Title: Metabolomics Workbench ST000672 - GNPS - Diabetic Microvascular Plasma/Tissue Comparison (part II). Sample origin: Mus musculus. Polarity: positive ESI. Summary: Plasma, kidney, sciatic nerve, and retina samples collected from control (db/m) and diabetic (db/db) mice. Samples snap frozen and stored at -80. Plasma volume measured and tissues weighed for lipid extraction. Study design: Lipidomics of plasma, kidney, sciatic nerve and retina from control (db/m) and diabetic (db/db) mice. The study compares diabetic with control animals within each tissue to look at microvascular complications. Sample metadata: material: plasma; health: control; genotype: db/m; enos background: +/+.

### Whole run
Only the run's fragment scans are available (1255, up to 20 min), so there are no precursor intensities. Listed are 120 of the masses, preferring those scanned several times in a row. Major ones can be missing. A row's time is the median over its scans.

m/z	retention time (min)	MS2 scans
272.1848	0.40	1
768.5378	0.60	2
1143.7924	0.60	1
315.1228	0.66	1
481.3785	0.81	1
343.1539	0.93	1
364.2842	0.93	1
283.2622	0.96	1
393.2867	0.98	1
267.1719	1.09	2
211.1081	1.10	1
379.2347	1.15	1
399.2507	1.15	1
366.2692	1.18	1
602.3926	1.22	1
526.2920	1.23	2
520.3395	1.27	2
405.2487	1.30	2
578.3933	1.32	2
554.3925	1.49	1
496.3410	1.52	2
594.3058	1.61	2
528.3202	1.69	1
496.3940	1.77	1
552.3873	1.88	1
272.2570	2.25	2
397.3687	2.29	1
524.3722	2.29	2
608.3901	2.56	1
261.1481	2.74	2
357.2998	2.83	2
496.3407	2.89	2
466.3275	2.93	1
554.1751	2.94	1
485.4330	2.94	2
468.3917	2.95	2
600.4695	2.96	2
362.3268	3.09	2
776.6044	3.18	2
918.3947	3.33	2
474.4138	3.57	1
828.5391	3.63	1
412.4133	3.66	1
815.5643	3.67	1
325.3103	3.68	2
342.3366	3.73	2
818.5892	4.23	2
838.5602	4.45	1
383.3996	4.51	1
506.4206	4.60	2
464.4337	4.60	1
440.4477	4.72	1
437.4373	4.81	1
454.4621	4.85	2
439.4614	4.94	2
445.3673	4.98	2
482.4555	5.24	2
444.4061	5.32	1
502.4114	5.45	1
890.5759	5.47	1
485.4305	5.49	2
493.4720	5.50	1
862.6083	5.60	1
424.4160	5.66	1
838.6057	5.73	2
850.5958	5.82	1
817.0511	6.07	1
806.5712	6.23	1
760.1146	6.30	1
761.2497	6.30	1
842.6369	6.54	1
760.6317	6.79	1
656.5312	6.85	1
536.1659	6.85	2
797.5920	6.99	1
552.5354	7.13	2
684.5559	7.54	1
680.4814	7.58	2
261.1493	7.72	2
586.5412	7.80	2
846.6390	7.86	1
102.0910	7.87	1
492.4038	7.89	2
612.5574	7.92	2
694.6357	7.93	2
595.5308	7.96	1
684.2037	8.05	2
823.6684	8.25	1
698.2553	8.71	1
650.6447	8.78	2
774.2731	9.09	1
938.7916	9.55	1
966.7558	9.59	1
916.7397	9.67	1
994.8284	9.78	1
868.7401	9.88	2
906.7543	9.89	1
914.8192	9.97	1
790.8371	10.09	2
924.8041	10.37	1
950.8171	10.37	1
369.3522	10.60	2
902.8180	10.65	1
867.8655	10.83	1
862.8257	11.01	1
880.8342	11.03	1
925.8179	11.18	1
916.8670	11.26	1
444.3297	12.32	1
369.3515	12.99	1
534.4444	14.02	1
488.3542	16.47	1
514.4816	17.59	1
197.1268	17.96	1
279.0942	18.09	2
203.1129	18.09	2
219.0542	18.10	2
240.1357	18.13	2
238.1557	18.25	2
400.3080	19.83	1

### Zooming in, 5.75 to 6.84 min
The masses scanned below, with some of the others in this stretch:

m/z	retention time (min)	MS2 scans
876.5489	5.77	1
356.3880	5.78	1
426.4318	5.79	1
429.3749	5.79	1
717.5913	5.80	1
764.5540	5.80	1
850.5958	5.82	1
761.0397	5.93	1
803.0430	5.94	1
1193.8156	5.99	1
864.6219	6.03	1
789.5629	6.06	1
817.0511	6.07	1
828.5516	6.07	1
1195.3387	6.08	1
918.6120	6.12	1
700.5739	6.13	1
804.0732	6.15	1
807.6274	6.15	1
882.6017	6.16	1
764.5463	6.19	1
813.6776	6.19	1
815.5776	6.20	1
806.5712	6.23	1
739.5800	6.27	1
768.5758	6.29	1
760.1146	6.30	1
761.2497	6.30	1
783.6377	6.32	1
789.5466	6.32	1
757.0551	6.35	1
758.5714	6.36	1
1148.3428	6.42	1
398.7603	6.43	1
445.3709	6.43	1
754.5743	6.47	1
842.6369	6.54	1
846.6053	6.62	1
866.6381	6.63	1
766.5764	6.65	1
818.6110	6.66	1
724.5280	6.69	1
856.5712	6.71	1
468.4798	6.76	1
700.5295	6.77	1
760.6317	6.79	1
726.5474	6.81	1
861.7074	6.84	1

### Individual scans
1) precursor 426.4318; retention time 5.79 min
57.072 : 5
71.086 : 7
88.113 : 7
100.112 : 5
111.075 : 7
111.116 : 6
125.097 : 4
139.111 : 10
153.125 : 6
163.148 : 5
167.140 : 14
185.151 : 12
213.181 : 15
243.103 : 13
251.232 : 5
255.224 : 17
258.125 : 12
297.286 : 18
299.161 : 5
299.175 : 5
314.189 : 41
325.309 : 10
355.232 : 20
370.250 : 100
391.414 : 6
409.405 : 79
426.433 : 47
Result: Precursor loses NH3 to 409.405. Best ion formula, uncertain: C27H56NO2+. Much of the strong signal is not assigned to this ion.

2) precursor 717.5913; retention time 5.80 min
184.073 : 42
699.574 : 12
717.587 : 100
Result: Fragments are those of a sphingomyelin. Mass fits SM 35:1;O2, C40H81N2O6P, as [M+H]+. Only the total of carbons and double bonds is known.

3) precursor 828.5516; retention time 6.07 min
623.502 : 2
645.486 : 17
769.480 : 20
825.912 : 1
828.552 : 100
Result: C46H80NNaO8P+; most likely C46H80NO8P as [M+Na]+. No structure assigned. Likely class: Glycerophospholipids.

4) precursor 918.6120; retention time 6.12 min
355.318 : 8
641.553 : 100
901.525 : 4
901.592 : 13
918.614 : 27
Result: phosphatidylinositol; PI 39:4; C48H85O13P; [M+NH4]+. Sum composition; the individual chains are not resolved.

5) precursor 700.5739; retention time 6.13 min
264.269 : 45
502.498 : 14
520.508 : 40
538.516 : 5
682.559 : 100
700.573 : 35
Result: Peaks explained: 520.508 C34H66NO2+, 264.269 C18H34N+. HexCer 18:1;O2/16:0, C40H77NO8, [M+H]+; hexosylceramide by its class-specific fragments. Double-bond positions are not determined.

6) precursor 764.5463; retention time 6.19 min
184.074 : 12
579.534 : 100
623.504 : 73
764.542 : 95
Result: Fragment formulas: 623.504 C34H72O7P+, 579.534 C37H71O4+. PS 34:0, C40H78NO10P, [M+H]+; phosphatidylserine by its class-specific fragments.

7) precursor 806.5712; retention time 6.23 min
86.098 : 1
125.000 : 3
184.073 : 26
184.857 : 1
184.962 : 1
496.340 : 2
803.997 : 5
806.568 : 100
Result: Fragment formulas: 184.073 C5H15NO4P+, 125.000 C2H6O4P+. phosphatidylcholine; PC 38:6; C46H80NO8P; [M+H]+. Only the total of carbons and double bonds is known.

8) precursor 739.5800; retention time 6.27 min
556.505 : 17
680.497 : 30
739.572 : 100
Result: C40H81N2NaO6P+; most likely C40H81N2O6P as [M+Na]+. No structure assigned. Likely class: Sphingolipids.

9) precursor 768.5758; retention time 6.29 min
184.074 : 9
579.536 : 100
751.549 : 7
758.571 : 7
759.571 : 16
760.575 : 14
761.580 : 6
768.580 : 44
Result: Peaks explained: 751.549 C40H80O10P+, 579.536 C37H71O4+. PG 34:0, C40H79O10P, [M+NH4]+; phosphatidylglycerol (or its isomer BMP) by its class-specific fragments. Only the total of carbons and double bonds is known.

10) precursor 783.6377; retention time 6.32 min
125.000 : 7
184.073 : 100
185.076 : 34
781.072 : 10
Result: Best ion formula, uncertain: C43H89N2NaO6P+. Another ion of the same compound would help confirm this.

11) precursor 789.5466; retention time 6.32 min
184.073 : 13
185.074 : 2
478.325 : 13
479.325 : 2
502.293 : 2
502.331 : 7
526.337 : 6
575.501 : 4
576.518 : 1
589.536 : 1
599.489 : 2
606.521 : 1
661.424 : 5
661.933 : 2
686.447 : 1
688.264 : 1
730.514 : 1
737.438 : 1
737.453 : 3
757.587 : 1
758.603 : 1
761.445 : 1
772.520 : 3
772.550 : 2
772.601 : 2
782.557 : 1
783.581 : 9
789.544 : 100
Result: Precursor loses NH3 to 772.520.

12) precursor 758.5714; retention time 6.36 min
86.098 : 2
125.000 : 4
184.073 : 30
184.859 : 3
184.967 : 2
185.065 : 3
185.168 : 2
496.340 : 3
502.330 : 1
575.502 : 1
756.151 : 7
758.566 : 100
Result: [M+H]+ of PC 34:2, C42H80NO8P (rule-based lipid annotation). Sum composition; the individual chains are not resolved.

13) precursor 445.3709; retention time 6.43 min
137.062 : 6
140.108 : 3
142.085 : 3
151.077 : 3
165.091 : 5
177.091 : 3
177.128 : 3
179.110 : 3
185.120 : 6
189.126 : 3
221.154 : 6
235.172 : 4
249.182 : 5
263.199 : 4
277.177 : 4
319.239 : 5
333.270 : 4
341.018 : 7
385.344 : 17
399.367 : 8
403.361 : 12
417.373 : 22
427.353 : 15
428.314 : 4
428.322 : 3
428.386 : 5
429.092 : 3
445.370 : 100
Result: Precursor loses C2H2O to 403.361, CH2O2 to 399.367. By mass alone: 140.108 C8H14NO+.

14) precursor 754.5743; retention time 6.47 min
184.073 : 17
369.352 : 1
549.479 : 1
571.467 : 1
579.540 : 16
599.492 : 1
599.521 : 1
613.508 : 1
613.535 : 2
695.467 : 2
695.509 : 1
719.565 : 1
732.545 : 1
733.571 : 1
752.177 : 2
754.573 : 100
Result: Fragments: 613.535 C37H74O4P+, 369.352 C27H45+, 184.073 C5H15NO4P+. Best ion formula, uncertain: C43H81NO7P+.

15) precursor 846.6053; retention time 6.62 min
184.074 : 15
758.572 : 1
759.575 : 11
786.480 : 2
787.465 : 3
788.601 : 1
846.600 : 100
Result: Fragments: 788.601 C47H83NO6P+, 184.074 C5H15NO4P+. The ion is best explained as C49H85NO8P+.

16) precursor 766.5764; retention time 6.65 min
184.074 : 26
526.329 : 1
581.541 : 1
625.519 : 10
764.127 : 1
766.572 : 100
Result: Peaks explained: 526.329 C28H49NO6P+, 184.074 C5H15NO4P+. ether phosphatidylcholine; PC O-36:5; C44H80NO7P; [M+H]+.

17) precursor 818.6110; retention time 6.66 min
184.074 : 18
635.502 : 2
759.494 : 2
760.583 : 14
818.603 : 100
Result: Level 3: PC O-40:7 | C48H84NO7P | [M+H]+. Sum composition; the individual chains are not resolved.

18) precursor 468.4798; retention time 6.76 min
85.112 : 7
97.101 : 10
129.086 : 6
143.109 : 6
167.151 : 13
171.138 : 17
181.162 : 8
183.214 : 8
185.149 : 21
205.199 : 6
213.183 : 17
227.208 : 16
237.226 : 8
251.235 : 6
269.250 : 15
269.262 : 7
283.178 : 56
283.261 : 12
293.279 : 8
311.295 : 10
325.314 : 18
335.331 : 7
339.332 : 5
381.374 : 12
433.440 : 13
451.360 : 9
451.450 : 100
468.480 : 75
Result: Best ion formula, uncertain: C30H62NO2+.

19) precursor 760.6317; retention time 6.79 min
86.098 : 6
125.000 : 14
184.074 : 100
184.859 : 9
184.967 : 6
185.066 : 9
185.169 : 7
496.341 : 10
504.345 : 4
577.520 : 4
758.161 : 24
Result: C42H87N3O6P+; most likely C42H83N2O6P as [M+NH4]+. No structure assigned.

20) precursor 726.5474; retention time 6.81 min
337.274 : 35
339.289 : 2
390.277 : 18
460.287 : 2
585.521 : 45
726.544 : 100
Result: [M+H]+ of PE O-36:4, C41H76NO7P.

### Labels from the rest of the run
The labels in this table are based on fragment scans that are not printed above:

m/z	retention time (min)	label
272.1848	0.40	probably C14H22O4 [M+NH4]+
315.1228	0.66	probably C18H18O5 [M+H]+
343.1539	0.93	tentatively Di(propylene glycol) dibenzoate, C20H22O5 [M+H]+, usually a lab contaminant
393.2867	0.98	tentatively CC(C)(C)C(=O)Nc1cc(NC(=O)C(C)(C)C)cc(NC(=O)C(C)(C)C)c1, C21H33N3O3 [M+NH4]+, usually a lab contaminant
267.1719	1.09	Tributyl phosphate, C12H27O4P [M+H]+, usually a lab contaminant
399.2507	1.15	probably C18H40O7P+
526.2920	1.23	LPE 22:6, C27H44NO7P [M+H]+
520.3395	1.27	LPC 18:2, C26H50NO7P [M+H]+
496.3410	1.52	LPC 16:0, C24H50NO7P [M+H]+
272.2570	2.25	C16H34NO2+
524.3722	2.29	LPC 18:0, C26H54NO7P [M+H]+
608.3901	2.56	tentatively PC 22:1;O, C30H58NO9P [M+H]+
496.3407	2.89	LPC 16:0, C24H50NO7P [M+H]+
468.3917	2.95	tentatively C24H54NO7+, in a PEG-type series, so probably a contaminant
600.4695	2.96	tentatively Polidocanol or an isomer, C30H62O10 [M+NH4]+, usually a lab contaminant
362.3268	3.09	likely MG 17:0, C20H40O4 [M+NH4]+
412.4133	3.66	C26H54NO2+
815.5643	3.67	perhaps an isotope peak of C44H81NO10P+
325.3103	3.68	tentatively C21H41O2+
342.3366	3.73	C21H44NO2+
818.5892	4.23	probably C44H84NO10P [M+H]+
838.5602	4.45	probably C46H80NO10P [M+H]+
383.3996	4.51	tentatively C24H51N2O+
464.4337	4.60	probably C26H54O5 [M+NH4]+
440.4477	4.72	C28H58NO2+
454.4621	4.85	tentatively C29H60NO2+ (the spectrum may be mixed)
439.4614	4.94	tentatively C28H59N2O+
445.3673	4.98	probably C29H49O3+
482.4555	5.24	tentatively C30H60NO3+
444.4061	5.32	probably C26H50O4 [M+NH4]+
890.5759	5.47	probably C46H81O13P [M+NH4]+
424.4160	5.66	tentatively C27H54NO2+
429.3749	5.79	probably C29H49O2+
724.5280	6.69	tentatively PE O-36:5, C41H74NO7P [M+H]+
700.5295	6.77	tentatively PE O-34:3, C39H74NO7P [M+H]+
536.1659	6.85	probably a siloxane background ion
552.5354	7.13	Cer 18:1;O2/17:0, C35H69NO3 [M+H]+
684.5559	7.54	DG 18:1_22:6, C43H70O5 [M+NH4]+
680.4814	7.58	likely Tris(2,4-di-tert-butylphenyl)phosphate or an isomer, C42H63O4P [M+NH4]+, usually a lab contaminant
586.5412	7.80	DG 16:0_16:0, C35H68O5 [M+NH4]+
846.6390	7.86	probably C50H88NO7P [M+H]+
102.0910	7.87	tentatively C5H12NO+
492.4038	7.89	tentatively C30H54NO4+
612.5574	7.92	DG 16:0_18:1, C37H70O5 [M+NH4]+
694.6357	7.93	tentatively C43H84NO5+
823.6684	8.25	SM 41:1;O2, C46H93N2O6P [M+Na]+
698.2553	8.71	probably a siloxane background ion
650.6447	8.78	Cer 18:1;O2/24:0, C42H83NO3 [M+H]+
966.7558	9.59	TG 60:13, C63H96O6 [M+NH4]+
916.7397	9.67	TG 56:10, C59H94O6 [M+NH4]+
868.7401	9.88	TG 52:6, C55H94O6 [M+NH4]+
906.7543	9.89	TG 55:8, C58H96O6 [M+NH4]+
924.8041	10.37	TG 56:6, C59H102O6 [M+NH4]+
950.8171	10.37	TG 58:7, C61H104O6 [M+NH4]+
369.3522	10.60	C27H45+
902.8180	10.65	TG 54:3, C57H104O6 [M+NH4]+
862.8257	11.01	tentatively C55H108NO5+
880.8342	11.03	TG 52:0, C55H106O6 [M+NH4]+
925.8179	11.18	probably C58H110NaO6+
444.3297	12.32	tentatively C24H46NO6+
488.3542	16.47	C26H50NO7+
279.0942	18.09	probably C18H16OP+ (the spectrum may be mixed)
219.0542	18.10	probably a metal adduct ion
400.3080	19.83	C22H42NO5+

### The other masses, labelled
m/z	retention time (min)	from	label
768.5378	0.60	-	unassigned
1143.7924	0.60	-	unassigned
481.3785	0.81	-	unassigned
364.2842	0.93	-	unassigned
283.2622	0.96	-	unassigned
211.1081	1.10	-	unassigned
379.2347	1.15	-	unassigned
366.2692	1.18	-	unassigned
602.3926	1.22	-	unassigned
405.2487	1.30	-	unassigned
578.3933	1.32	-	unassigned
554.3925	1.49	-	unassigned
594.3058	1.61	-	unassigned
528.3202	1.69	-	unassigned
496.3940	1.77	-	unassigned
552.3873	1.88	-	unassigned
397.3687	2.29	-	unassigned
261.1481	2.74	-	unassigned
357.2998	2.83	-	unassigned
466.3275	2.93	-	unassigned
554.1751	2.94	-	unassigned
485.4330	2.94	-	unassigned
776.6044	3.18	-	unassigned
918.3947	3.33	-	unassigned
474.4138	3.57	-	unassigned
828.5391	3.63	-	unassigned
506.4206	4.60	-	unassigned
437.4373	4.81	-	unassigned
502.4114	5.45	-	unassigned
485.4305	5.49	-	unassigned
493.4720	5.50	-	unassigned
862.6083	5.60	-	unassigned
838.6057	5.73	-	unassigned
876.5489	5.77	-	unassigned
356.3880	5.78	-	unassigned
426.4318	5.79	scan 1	tentatively C27H56NO2+ (the spectrum may be mixed)
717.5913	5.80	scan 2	SM 35:1;O2, C40H81N2O6P [M+H]+
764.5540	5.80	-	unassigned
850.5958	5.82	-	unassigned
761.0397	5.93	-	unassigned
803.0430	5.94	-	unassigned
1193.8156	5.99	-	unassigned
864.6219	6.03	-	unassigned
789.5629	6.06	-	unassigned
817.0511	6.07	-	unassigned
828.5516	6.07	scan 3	probably C46H80NO8P [M+Na]+
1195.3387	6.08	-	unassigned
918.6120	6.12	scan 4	PI 39:4, C48H85O13P [M+NH4]+
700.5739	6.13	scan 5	HexCer 18:1;O2/16:0, C40H77NO8 [M+H]+
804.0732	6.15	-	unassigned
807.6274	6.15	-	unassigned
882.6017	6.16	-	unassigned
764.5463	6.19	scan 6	PS 34:0, C40H78NO10P [M+H]+
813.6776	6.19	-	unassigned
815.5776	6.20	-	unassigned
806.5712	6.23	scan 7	PC 38:6, C46H80NO8P [M+H]+
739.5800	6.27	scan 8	probably C40H81N2O6P [M+Na]+
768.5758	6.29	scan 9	PG 34:0 or its isomer BMP, C40H79O10P [M+NH4]+
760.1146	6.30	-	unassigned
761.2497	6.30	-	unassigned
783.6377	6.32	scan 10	tentatively C43H89N2NaO6P+
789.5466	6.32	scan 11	unassigned
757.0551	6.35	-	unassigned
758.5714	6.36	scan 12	PC 34:2, C42H80NO8P [M+H]+
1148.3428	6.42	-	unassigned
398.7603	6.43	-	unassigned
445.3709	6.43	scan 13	unassigned
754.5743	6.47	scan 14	tentatively C43H81NO7P+
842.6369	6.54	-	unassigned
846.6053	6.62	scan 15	C49H85NO8P+
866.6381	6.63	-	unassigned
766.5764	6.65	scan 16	PC O-36:5, C44H80NO7P [M+H]+
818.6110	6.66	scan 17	PC O-40:7, C48H84NO7P [M+H]+
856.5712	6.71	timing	probably [M+K]+ of the molecule that gives 818.6110 (PC O-40:7)
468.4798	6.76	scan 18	tentatively C30H62NO2+
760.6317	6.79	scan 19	probably C42H83N2O6P [M+NH4]+
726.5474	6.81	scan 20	PE O-36:4, C41H76NO7P [M+H]+
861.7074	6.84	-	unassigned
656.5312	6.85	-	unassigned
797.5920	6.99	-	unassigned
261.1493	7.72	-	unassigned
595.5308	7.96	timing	probably [M+H]+ of the molecule that gives 612.5574 (DG 16:0_18:1)
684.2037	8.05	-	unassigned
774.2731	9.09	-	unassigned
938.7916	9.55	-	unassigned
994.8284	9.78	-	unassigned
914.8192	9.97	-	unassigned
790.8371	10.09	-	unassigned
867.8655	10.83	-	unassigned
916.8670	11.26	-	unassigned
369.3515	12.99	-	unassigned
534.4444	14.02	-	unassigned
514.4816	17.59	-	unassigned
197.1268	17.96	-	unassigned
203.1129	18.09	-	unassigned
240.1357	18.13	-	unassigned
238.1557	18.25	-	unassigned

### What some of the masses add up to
- At 6.66 min, 2 masses probably come from one molecule, PC O-40:7 (C48H84NO7P): 818.6110 [M+H]+ and 856.5712 [M+K]+.
- At 7.92 min, 2 masses probably come from one molecule, DG 16:0_18:1 (C37H70O5): 612.5574 [M+NH4]+ and 595.5308 [M+H]+.